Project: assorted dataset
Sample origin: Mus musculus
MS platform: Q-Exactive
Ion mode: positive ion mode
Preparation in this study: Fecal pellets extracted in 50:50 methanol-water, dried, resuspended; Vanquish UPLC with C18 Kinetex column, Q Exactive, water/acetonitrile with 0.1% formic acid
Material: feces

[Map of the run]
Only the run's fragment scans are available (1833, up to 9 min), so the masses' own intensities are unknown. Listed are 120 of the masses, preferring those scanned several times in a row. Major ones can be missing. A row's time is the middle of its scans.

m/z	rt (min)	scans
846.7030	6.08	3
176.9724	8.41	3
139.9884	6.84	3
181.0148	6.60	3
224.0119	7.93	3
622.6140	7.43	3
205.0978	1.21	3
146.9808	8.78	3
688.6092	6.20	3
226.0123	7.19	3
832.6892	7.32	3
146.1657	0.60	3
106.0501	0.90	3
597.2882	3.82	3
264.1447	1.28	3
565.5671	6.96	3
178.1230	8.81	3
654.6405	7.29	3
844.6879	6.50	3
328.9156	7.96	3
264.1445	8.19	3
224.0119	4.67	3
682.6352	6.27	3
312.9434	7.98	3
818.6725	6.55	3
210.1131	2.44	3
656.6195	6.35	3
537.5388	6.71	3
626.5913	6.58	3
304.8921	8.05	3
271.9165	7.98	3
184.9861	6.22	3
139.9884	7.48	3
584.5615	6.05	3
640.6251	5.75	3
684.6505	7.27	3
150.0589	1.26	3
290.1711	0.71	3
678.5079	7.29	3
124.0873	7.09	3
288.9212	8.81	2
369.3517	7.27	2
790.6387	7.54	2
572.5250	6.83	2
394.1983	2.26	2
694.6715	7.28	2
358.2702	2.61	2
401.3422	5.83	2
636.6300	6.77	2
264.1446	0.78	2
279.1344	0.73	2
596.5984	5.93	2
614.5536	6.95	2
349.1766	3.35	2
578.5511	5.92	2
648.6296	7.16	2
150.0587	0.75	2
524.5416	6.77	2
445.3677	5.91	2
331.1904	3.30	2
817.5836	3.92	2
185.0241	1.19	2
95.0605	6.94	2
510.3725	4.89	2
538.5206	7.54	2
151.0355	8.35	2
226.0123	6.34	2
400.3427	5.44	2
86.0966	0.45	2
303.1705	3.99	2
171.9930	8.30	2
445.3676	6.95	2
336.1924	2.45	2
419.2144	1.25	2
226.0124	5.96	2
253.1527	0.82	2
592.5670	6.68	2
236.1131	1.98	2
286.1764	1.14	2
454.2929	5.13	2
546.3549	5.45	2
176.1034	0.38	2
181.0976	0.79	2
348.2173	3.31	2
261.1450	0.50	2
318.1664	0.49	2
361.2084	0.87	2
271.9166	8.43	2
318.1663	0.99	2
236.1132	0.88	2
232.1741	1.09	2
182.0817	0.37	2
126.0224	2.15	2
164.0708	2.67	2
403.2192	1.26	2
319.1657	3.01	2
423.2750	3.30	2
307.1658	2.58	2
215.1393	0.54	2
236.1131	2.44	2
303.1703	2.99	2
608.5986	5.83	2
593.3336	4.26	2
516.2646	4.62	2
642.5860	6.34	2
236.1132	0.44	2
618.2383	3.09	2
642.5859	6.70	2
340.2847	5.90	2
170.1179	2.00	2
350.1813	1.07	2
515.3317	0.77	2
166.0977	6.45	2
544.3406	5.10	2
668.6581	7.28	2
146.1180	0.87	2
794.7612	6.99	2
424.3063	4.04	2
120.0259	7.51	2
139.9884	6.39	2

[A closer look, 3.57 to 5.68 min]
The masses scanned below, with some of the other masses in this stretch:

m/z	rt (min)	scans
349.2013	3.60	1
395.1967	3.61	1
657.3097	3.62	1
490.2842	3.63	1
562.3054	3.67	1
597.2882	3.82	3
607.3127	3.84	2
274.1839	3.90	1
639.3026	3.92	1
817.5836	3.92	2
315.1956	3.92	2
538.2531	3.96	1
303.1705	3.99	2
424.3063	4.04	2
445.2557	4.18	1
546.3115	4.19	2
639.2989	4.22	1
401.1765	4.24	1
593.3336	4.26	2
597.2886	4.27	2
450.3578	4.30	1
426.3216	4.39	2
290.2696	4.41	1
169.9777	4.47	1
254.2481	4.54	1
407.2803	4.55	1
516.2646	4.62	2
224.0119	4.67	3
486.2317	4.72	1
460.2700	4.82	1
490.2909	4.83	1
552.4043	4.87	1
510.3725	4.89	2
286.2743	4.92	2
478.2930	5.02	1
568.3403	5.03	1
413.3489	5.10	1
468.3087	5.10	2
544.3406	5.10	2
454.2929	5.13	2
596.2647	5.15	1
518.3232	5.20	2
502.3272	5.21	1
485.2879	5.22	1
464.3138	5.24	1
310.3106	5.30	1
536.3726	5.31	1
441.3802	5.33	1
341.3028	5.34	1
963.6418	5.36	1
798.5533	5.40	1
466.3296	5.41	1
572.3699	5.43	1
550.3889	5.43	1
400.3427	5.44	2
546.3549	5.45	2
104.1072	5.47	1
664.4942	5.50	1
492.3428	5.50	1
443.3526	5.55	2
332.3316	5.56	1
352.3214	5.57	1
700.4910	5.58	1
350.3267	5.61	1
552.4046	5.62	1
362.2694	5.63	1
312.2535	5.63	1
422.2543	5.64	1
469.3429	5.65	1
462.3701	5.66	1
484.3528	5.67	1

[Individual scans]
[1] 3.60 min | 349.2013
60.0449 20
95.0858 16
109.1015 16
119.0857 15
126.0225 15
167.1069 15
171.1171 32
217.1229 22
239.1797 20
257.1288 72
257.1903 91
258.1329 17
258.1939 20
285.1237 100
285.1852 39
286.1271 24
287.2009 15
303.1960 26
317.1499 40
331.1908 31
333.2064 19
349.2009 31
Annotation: Ion C20H29O5+, likely [M+H]+ of C20H28O5; structure open. Estimated probability 0.90.
Peak assignments: 95.0858 C7H11+; 109.1015 C8H13+; 119.0857 C9H11+; 167.1069 C10H15O2+ (loss of C10H14O3); 171.1171 C13H15+ (loss of C7H14O5); 217.1229 C14H17O2+ (loss of C6H12O3); 239.1797 C18H23+ (loss of C2H6O5); 257.1903 C18H25O+ (loss of C2H4O4); 285.1852 C19H25O2+ (loss of CH2O2 + H2O); 287.2009 C19H27O2+ (loss of CH2O3); 303.1960 C19H27O3+ (loss of CH2O2); 331.1908 C20H27O4+ (loss of H2O); 349.2009 C20H29O5+ (precursor)

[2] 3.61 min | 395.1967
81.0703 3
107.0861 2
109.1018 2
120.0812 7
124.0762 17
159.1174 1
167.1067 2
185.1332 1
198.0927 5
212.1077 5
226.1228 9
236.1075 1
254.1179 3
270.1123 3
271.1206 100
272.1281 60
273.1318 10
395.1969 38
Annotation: Tentative composition C23H27N2O4+. Estimated probability 0.81.
Peak assignments: 120.0812 C8H10N+; 124.0762 C7H10NO+; 198.0927 C13H12NO+ (loss of C10H15NO3); 212.1077 C14H14NO+ (loss of C9H13NO3); 226.1228 C15H16NO+ (loss of C8H11NO3); 271.1206 C16H17NO3+•; 272.1281 C16H18NO3+ (loss of C7H9NO); 395.1969 C23H27N2O4+ (precursor)

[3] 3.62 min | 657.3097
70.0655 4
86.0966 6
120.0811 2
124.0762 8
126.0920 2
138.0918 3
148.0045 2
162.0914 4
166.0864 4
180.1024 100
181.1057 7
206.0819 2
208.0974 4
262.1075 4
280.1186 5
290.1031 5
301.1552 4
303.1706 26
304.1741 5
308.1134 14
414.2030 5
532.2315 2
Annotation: Low-mass fragments fit 124.0762 C7H10NO+, 86.0966 C5H12N+.

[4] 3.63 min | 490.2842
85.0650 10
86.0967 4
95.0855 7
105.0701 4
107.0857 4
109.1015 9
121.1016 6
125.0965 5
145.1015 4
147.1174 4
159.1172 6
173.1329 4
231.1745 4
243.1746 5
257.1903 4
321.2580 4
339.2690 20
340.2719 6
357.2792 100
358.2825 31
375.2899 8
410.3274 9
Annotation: Ion C24H44NO7S+, likely [M+NH4]+ of C24H40O7S; structure open.

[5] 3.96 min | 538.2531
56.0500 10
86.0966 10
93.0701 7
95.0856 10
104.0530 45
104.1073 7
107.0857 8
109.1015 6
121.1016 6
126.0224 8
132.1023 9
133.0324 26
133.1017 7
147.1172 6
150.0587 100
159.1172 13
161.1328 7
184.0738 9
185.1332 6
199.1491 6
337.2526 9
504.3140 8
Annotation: Candidate ion formulas, none certain: C20H44NO13S+ 0.65. Assuming C20H44NO13S+: fragment formulas: 199.1491 C15H19+, 185.1332 C14H17+, 161.1328 C12H17+, 159.1172 C12H15+, 150.0587 C5H12NO2S+, 147.1172 C11H15+, 133.1017 C10H13+, 133.0324 C5H9O2S+, 121.1016 C9H13+, 109.1015 C8H13+, 107.0857 C8H11+, 95.0856 C7H11+, 93.0701 C7H9+.

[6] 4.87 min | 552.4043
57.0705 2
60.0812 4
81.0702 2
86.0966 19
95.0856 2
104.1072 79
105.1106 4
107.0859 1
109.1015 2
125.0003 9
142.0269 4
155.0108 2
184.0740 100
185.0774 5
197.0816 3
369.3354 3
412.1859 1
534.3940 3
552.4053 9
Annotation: Level 3: LPC 20:0 | C28H58NO7P | [M+H]+.
Peak assignments: 60.0812 C3H10N+; 86.0966 C5H12N+; 104.1072 C5H14NO+; 125.0003 C2H6O4P+; 184.0740 C5H15NO4P+; 552.4053 C28H59NO7P+ (precursor)

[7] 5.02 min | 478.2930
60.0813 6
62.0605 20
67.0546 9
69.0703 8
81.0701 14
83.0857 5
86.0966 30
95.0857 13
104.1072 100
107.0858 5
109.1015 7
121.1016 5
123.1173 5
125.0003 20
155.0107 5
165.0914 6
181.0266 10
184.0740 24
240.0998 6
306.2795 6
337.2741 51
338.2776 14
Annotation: Ion formula C23H45NO7P+; adduct and structure open. Estimated probability 1.00. Class: Glycerophospholipids.
Peak assignments: 60.0813 C3H10N+; 62.0605 C2H8NO+; 67.0546 C5H7+; 69.0703 C5H9+; 81.0701 C6H9+; 83.0857 C6H11+; 86.0966 C5H12N+; 95.0857 C7H11+; 104.1072 C5H14NO+; 107.0858 C8H11+; 109.1015 C8H13+; 121.1016 C9H13+; 123.1173 C9H15+; 125.0003 C2H6O4P+; 155.0107 C3H8O5P+; 165.0914 C10H13O2+; 181.0266 C5H10O5P+; 184.0740 C5H15NO4P+; 240.0998 C8H19NO5P+; 306.2795 C20H36NO+ (loss of C3H9O6P); 337.2741 C21H37O3+ (loss of C2H8NO4P)

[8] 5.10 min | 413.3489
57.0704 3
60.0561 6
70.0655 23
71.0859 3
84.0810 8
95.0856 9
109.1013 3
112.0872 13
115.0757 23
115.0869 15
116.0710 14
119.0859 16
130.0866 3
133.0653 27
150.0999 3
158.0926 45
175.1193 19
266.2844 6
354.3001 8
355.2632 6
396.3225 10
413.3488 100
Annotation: Ion C22H45N4O3+, likely [M+H]+ of C22H44N4O3; structure open. Estimated probability 0.93. Class: Carboxylic acids and derivatives.
Peak assignments: 57.0704 C4H9+; 70.0655 C4H8N+; 71.0859 C5H11+; 84.0810 C5H10N+; 95.0856 C7H11+; 109.1013 C8H13+; 112.0872 C5H10N3+; 115.0757 C6H11O2+; 115.0869 C5H11N2O+; 116.0710 C5H10NO2+; 119.0859 C9H11+; 130.0866 C6H12NO2+; 133.0653 C9H9O+; 158.0926 C6H12N3O2+; 175.1193 C6H15N4O2+; 266.2844 C18H36N+ (loss of C4H9N3O3); 354.3001 C21H40NO3+ (loss of CH5N3); 396.3225 C22H42N3O3+ (loss of NH3); 413.3488 C22H45N4O3+ (precursor)

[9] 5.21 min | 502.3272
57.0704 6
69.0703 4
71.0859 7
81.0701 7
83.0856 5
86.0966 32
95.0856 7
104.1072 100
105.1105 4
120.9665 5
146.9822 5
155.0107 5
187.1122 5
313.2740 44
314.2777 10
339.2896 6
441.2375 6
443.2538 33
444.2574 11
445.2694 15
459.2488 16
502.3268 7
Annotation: Level 3: C24H50NO6P | [M+Na]+ | LPC O-16:1 or isomer. (ether lysophosphatidylcholine).
Peak assignments: 81.0701 C6H9+; 86.0966 C5H12N+; 95.0856 C7H11+; 104.1072 C5H14NO+; 146.9822 C2H5NaO4P+; 443.2538 C21H41NaO6P+ (loss of C3H9N); 445.2694 C21H43NaO6P+ (loss of C3H7N); 502.3268 C24H50NNaO6P+ (precursor)

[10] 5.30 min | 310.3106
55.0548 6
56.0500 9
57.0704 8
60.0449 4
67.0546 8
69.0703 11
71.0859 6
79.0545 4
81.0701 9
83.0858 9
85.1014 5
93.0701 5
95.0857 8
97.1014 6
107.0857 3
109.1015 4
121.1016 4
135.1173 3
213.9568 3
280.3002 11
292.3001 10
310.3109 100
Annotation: Ion formula C20H40NO+; adduct and structure open. Estimated probability 1.00.
Peak assignments: 55.0548 C4H7+; 56.0500 C3H6N+; 57.0704 C4H9+; 60.0449 C2H6NO+; 67.0546 C5H7+; 69.0703 C5H9+; 71.0859 C5H11+; 79.0545 C6H7+; 81.0701 C6H9+; 83.0858 C6H11+; 85.1014 C6H13+; 93.0701 C7H9+; 95.0857 C7H11+; 97.1014 C7H13+; 107.0857 C8H11+; 109.1015 C8H13+; 121.1016 C9H13+; 135.1173 C10H15+; 280.3002 C19H38N+ (loss of CH2O); 292.3001 C20H38N+ (loss of H2O); 310.3109 C20H40NO+ (precursor)

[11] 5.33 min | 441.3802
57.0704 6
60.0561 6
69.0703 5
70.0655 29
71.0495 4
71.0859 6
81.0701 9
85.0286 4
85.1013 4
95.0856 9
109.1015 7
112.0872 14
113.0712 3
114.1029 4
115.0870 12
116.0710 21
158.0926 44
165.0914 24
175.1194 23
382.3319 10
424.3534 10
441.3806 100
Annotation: Level 2: C24H48N4O3 | [M+H]+ | CCCCCCCCCCCCCCCCCC(=O)NC(CCCNC(=N)N)C(=O)O Chain, branch and double-bond positions are not determined.
Peak assignments: 57.0704 C4H9+; 69.0703 C5H9+; 70.0655 C4H8N+; 71.0495 C4H7O+; 71.0859 C5H11+; 81.0701 C6H9+; 85.1013 C6H13+; 95.0856 C7H11+; 109.1015 C8H13+; 112.0872 C5H10N3+; 113.0712 C5H9N2O+; 114.1029 C5H12N3+; 115.0870 C5H11N2O+; 116.0710 C5H10NO2+; 158.0926 C6H12N3O2+; 165.0914 C10H13O2+; 175.1194 C6H15N4O2+; 382.3319 C23H44NO3+ (loss of CH5N3); 424.3534 C24H46N3O3+ (loss of NH3); 441.3806 C24H49N4O3+ (precursor)

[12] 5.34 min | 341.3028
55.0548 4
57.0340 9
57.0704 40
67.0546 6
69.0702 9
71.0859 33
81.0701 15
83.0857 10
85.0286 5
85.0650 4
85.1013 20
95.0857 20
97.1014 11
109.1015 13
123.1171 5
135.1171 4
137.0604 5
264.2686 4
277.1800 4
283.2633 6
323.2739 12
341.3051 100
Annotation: Tentative composition C21H41O3+. Estimated probability 0.79.
Peak assignments: 55.0548 C4H7+; 57.0340 C3H5O+; 57.0704 C4H9+; 67.0546 C5H7+; 69.0702 C5H9+; 71.0859 C5H11+; 81.0701 C6H9+; 83.0857 C6H11+; 85.0286 C4H5O2+; 85.0650 C5H9O+; 85.1013 C6H13+; 95.0857 C7H11+; 97.1014 C7H13+; 109.1015 C8H13+; 123.1171 C9H15+; 135.1171 C10H15+; 283.2633 C18H35O2+ (loss of C3H6O); 341.3051 C21H41O3+ (precursor)

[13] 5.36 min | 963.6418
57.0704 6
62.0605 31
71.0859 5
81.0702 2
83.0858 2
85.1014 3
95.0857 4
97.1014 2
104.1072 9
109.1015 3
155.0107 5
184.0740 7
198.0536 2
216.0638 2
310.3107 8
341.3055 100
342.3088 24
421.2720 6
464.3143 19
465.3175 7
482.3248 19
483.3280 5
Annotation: Ion formula C46H97N2O14P2+; adduct and structure open. Estimated probability 0.96. Class: Glycerophospholipids.
Peak assignments: 57.0704 C4H9+; 62.0605 C2H8NO+; 71.0859 C5H11+; 104.1072 C5H14NO+; 155.0107 C3H8O5P+; 184.0740 C5H15NO4P+; 310.3107 C20H40NO+; 341.3055 C21H41O3+; 464.3143 C23H47NO6P+; 482.3248 C23H49NO7P+

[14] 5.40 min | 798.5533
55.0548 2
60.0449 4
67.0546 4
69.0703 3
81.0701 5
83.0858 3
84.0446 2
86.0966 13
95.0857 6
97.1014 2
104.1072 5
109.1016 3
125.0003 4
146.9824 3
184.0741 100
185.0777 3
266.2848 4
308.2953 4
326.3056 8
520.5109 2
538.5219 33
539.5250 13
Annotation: Ion C40H81NO12P+, likely [M+H]+ of C40H80NO12P; structure open. Estimated probability 0.97. Class: Sphingolipids.
Peak assignments: 81.0701 C6H9+; 86.0966 C5H12N+; 95.0857 C7H11+; 104.1072 C5H14NO+; 125.0003 C2H6O4P+; 184.0741 C5H15NO4P+; 266.2848 C18H36N+; 308.2953 C20H38NO+; 326.3056 C20H40NO2+; 538.5219 C34H68NO3+

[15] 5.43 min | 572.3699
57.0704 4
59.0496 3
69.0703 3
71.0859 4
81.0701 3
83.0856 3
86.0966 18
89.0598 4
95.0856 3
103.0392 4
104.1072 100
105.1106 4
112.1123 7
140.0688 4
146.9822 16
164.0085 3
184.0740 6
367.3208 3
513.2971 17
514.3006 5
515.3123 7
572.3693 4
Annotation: Ion C28H56NNaO7P+, likely [M+Na]+ of C28H56NO7P; structure open. Estimated probability 0.95. Class: Glycerophospholipids.
Peak assignments: 71.0859 C5H11+; 86.0966 C5H12N+; 104.1072 C5H14NO+; 112.1123 C7H14N+; 140.0688 C5H11NNaO2+; 146.9822 C2H5NaO4P+; 513.2971 C25H47NaO7P+ (loss of C3H9N); 515.3123 C25H49NaO7P+ (loss of C3H7N); 572.3693 C28H56NNaO7P+ (precursor)

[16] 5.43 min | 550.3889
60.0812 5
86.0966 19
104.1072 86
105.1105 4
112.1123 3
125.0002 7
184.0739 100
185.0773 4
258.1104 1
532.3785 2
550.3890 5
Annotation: Comes out with scan 15, and together they fit one molecule, C28H56NO7P, as [M+Na]+ there and [M+H]+ here. Lipid: LPC 20:1 (C28H56NO7P, [M+H]+).
Peak assignments: 60.0812 C3H10N+; 86.0966 C5H12N+; 104.1072 C5H14NO+; 125.0002 C2H6O4P+; 184.0739 C5H15NO4P+; 550.3890 C28H57NO7P+ (precursor)

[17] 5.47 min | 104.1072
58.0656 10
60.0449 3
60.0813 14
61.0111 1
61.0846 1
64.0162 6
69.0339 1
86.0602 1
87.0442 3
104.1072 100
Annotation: Ion formula C5H14NO+; adduct and structure open. Estimated probability 1.00. Class: Organonitrogen compounds. May be an in-source fragment.
Peak assignments: 58.0656 C3H8N+ (loss of C2H6O); 60.0449 C2H6NO+ (loss of C3H8); 60.0813 C3H10N+ (loss of C2H4O); 104.1072 C5H14NO+ (precursor)

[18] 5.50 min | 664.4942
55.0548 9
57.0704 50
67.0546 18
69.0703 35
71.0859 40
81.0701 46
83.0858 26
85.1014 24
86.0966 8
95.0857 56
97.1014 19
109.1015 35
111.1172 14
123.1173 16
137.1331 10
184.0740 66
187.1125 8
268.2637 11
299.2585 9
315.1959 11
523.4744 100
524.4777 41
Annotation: Ion formula C35H71NO8P+; adduct and structure open. Estimated probability 1.00. Class: Glycerophospholipids.
Peak assignments: 55.0548 C4H7+; 57.0704 C4H9+; 67.0546 C5H7+; 69.0703 C5H9+; 71.0859 C5H11+; 81.0701 C6H9+; 83.0858 C6H11+; 85.1014 C6H13+; 86.0966 C5H12N+; 95.0857 C7H11+; 97.1014 C7H13+; 109.1015 C8H13+; 111.1172 C8H15+; 123.1173 C9H15+; 137.1331 C10H17+; 184.0740 C5H15NO4P+; 187.1125 C13H15O+; 268.2637 C17H34NO+; 299.2585 C18H35O3+; 315.1959 C20H27O3+; 523.4744 C33H63O4+ (loss of C2H8NO4P)

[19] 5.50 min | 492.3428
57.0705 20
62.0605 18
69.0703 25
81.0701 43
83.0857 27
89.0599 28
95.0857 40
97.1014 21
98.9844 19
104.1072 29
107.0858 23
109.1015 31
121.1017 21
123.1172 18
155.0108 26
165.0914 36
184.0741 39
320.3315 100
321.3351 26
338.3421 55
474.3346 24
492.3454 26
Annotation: Low-mass fragments fit 123.1172 C9H15+, 121.1017 C9H13+, 109.1015 C8H13+, 107.0858 C8H11+, 104.1072 C5H14NO+, 97.1014 C7H13+, 95.0857 C7H11+, 89.0599 C4H9O2+, 83.0857 C6H11+, 81.0701 C6H9+, 69.0703 C5H9+, 62.0605 C2H8NO+, 57.0705 C4H9+. Commonly read as 104.1072 (choline), 89.0599 (polyethylene glycol unit), though other structures fit.

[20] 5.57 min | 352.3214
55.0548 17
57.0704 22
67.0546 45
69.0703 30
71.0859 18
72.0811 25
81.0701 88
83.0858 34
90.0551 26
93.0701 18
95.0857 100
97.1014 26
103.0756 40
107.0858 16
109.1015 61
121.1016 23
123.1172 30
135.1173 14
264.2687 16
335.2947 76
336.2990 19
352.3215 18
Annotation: Ion formula C22H42NO2+; adduct and structure open. Estimated probability 1.00. Class: Fatty Acyls.
Peak assignments: 55.0548 C4H7+; 57.0704 C4H9+; 67.0546 C5H7+; 69.0703 C5H9+; 71.0859 C5H11+; 81.0701 C6H9+; 83.0858 C6H11+; 93.0701 C7H9+; 95.0857 C7H11+; 97.1014 C7H13+; 103.0756 C5H11O2+; 107.0858 C8H11+; 109.1015 C8H13+; 121.1016 C9H13+; 123.1172 C9H15+; 135.1173 C10H15+; 264.2687 C18H34N+ (loss of C4H8O2); 335.2947 C22H39O2+ (loss of NH3); 352.3215 C22H42NO2+ (precursor)

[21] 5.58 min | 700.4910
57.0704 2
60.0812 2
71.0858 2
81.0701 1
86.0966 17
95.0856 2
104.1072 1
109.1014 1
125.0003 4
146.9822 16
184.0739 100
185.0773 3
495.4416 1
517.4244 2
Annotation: Ion C38H71NO8P+, likely [M+H]+ of C38H70NO8P; structure open. Estimated probability 0.97. Class: Glycerophospholipids.
Peak assignments: 86.0966 C5H12N+; 125.0003 C2H6O4P+; 184.0739 C5H15NO4P+

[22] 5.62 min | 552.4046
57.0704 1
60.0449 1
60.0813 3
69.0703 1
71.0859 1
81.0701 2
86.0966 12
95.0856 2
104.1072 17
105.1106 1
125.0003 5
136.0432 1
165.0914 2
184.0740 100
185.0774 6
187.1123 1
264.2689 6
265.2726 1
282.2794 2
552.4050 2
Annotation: lysophosphatidylcholine; LPC 20:0; C28H58NO7P; [M+H]+.
Peak assignments: 86.0966 C5H12N+; 104.1072 C5H14NO+; 125.0003 C2H6O4P+; 184.0740 C5H15NO4P+; 264.2689 C18H34N+; 552.4050 C28H59NO7P+ (precursor)

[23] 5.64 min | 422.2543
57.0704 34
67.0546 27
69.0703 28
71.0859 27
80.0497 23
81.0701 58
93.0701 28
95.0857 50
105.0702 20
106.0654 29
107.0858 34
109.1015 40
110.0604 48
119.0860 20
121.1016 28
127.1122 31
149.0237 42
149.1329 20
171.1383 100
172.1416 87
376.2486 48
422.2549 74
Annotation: Ion formula C23H36NO6+; adduct and structure open. Estimated probability 0.93.
Peak assignments: 57.0704 C4H9+; 67.0546 C5H7+; 69.0703 C5H9+; 71.0859 C5H11+; 80.0497 C5H6N+; 81.0701 C6H9+; 93.0701 C7H9+; 95.0857 C7H11+; 105.0702 C8H9+; 106.0654 C7H8N+; 107.0858 C8H11+; 109.1015 C8H13+; 110.0604 C6H8NO+; 119.0860 C9H11+; 121.1016 C9H13+; 127.1122 C8H15O+; 149.0237 C8H5O3+; 149.1329 C11H17+; 171.1383 C10H19O2+; 376.2486 C22H34NO4+ (loss of CH2O2); 422.2549 C23H36NO6+ (precursor)

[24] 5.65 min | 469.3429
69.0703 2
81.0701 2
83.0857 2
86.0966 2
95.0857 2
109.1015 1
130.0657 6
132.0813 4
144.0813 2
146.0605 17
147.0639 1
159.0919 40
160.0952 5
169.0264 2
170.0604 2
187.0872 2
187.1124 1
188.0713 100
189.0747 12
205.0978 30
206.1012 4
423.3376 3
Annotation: Ion formula C29H45N2O3+; adduct and structure open. Estimated probability 1.00. Class: Carboxylic acids and derivatives.
Peak assignments: 130.0657 C9H8N+; 146.0605 C9H8NO+; 159.0919 C10H11N2+; 188.0713 C11H10NO2+; 205.0978 C11H13N2O2+

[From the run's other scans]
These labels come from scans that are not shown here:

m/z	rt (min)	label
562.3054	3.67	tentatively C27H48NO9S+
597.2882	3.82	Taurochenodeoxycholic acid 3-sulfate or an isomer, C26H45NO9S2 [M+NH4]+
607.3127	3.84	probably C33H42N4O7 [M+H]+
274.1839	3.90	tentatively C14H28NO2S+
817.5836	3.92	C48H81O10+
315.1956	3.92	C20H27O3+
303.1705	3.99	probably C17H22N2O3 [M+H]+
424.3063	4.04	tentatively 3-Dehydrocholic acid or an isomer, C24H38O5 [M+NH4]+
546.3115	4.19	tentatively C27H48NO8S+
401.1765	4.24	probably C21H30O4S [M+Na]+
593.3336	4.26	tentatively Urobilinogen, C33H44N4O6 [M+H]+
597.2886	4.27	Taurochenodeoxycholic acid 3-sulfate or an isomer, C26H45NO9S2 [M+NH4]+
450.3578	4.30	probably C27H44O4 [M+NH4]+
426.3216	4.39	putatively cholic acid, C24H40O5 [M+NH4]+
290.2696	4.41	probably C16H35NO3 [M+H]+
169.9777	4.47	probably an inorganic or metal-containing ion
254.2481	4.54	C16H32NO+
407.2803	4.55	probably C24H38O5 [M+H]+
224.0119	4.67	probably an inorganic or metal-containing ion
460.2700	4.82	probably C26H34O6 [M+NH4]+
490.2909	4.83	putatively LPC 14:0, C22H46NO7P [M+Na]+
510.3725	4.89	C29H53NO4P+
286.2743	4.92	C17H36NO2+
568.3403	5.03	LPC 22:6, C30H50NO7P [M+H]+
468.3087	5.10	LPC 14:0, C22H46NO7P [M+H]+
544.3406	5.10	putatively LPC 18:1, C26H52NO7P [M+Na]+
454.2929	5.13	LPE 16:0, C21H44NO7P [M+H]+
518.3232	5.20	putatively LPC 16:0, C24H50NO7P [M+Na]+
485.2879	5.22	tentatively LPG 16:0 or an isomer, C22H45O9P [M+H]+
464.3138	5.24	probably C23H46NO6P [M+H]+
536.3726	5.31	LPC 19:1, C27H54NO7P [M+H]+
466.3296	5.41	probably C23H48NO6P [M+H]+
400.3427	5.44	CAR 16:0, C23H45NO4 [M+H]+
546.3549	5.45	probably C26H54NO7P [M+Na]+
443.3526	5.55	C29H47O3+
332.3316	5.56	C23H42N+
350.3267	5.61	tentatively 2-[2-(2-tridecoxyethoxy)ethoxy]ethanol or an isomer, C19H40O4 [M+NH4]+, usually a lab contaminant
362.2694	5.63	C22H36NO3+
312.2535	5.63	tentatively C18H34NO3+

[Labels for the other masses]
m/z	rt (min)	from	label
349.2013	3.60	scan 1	probably C20H28O5 [M+H]+
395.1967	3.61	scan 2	tentatively C23H27N2O4+
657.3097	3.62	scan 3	unlabelled
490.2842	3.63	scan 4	probably C24H40O7S [M+NH4]+
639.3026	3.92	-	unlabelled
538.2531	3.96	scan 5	unlabelled
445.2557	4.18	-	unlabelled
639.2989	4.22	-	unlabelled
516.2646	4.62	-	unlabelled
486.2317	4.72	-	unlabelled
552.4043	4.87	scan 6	LPC 20:0, C28H58NO7P [M+H]+
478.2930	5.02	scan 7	C23H45NO7P+
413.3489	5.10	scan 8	probably C22H44N4O3 [M+H]+
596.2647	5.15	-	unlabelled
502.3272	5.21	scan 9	tentatively LPC O-16:1 or an isomer, C24H50NO6P [M+Na]+
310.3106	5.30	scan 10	C20H40NO+
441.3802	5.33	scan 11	putatively CCCCCCCCCCCCCCCCCC(=O)NC(CCCNC(=N)N)C(=O)O or an isomer, C24H48N4O3 [M+H]+
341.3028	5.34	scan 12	tentatively C21H41O3+
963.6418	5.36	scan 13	C46H97N2O14P2+
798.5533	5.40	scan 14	probably C40H80NO12P [M+H]+
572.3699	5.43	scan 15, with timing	probably [M+Na]+ of the molecule that gives 550.3889 (LPC 20:1)
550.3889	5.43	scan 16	LPC 20:1, C28H56NO7P [M+H]+
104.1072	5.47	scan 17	C5H14NO+
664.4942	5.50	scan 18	C35H71NO8P+
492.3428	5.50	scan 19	unlabelled
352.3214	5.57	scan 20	C22H42NO2+
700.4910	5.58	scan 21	probably C38H70NO8P [M+H]+
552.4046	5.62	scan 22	LPC 20:0, C28H58NO7P [M+H]+
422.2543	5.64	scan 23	C23H36NO6+
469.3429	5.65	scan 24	C29H45N2O3+
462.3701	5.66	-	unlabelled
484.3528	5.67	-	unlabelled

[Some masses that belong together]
- At 5.43 min, 2 masses probably come from one molecule, LPC 20:1 (C28H56NO7P): 550.3889 [M+H]+ and 572.3699 [M+Na]+.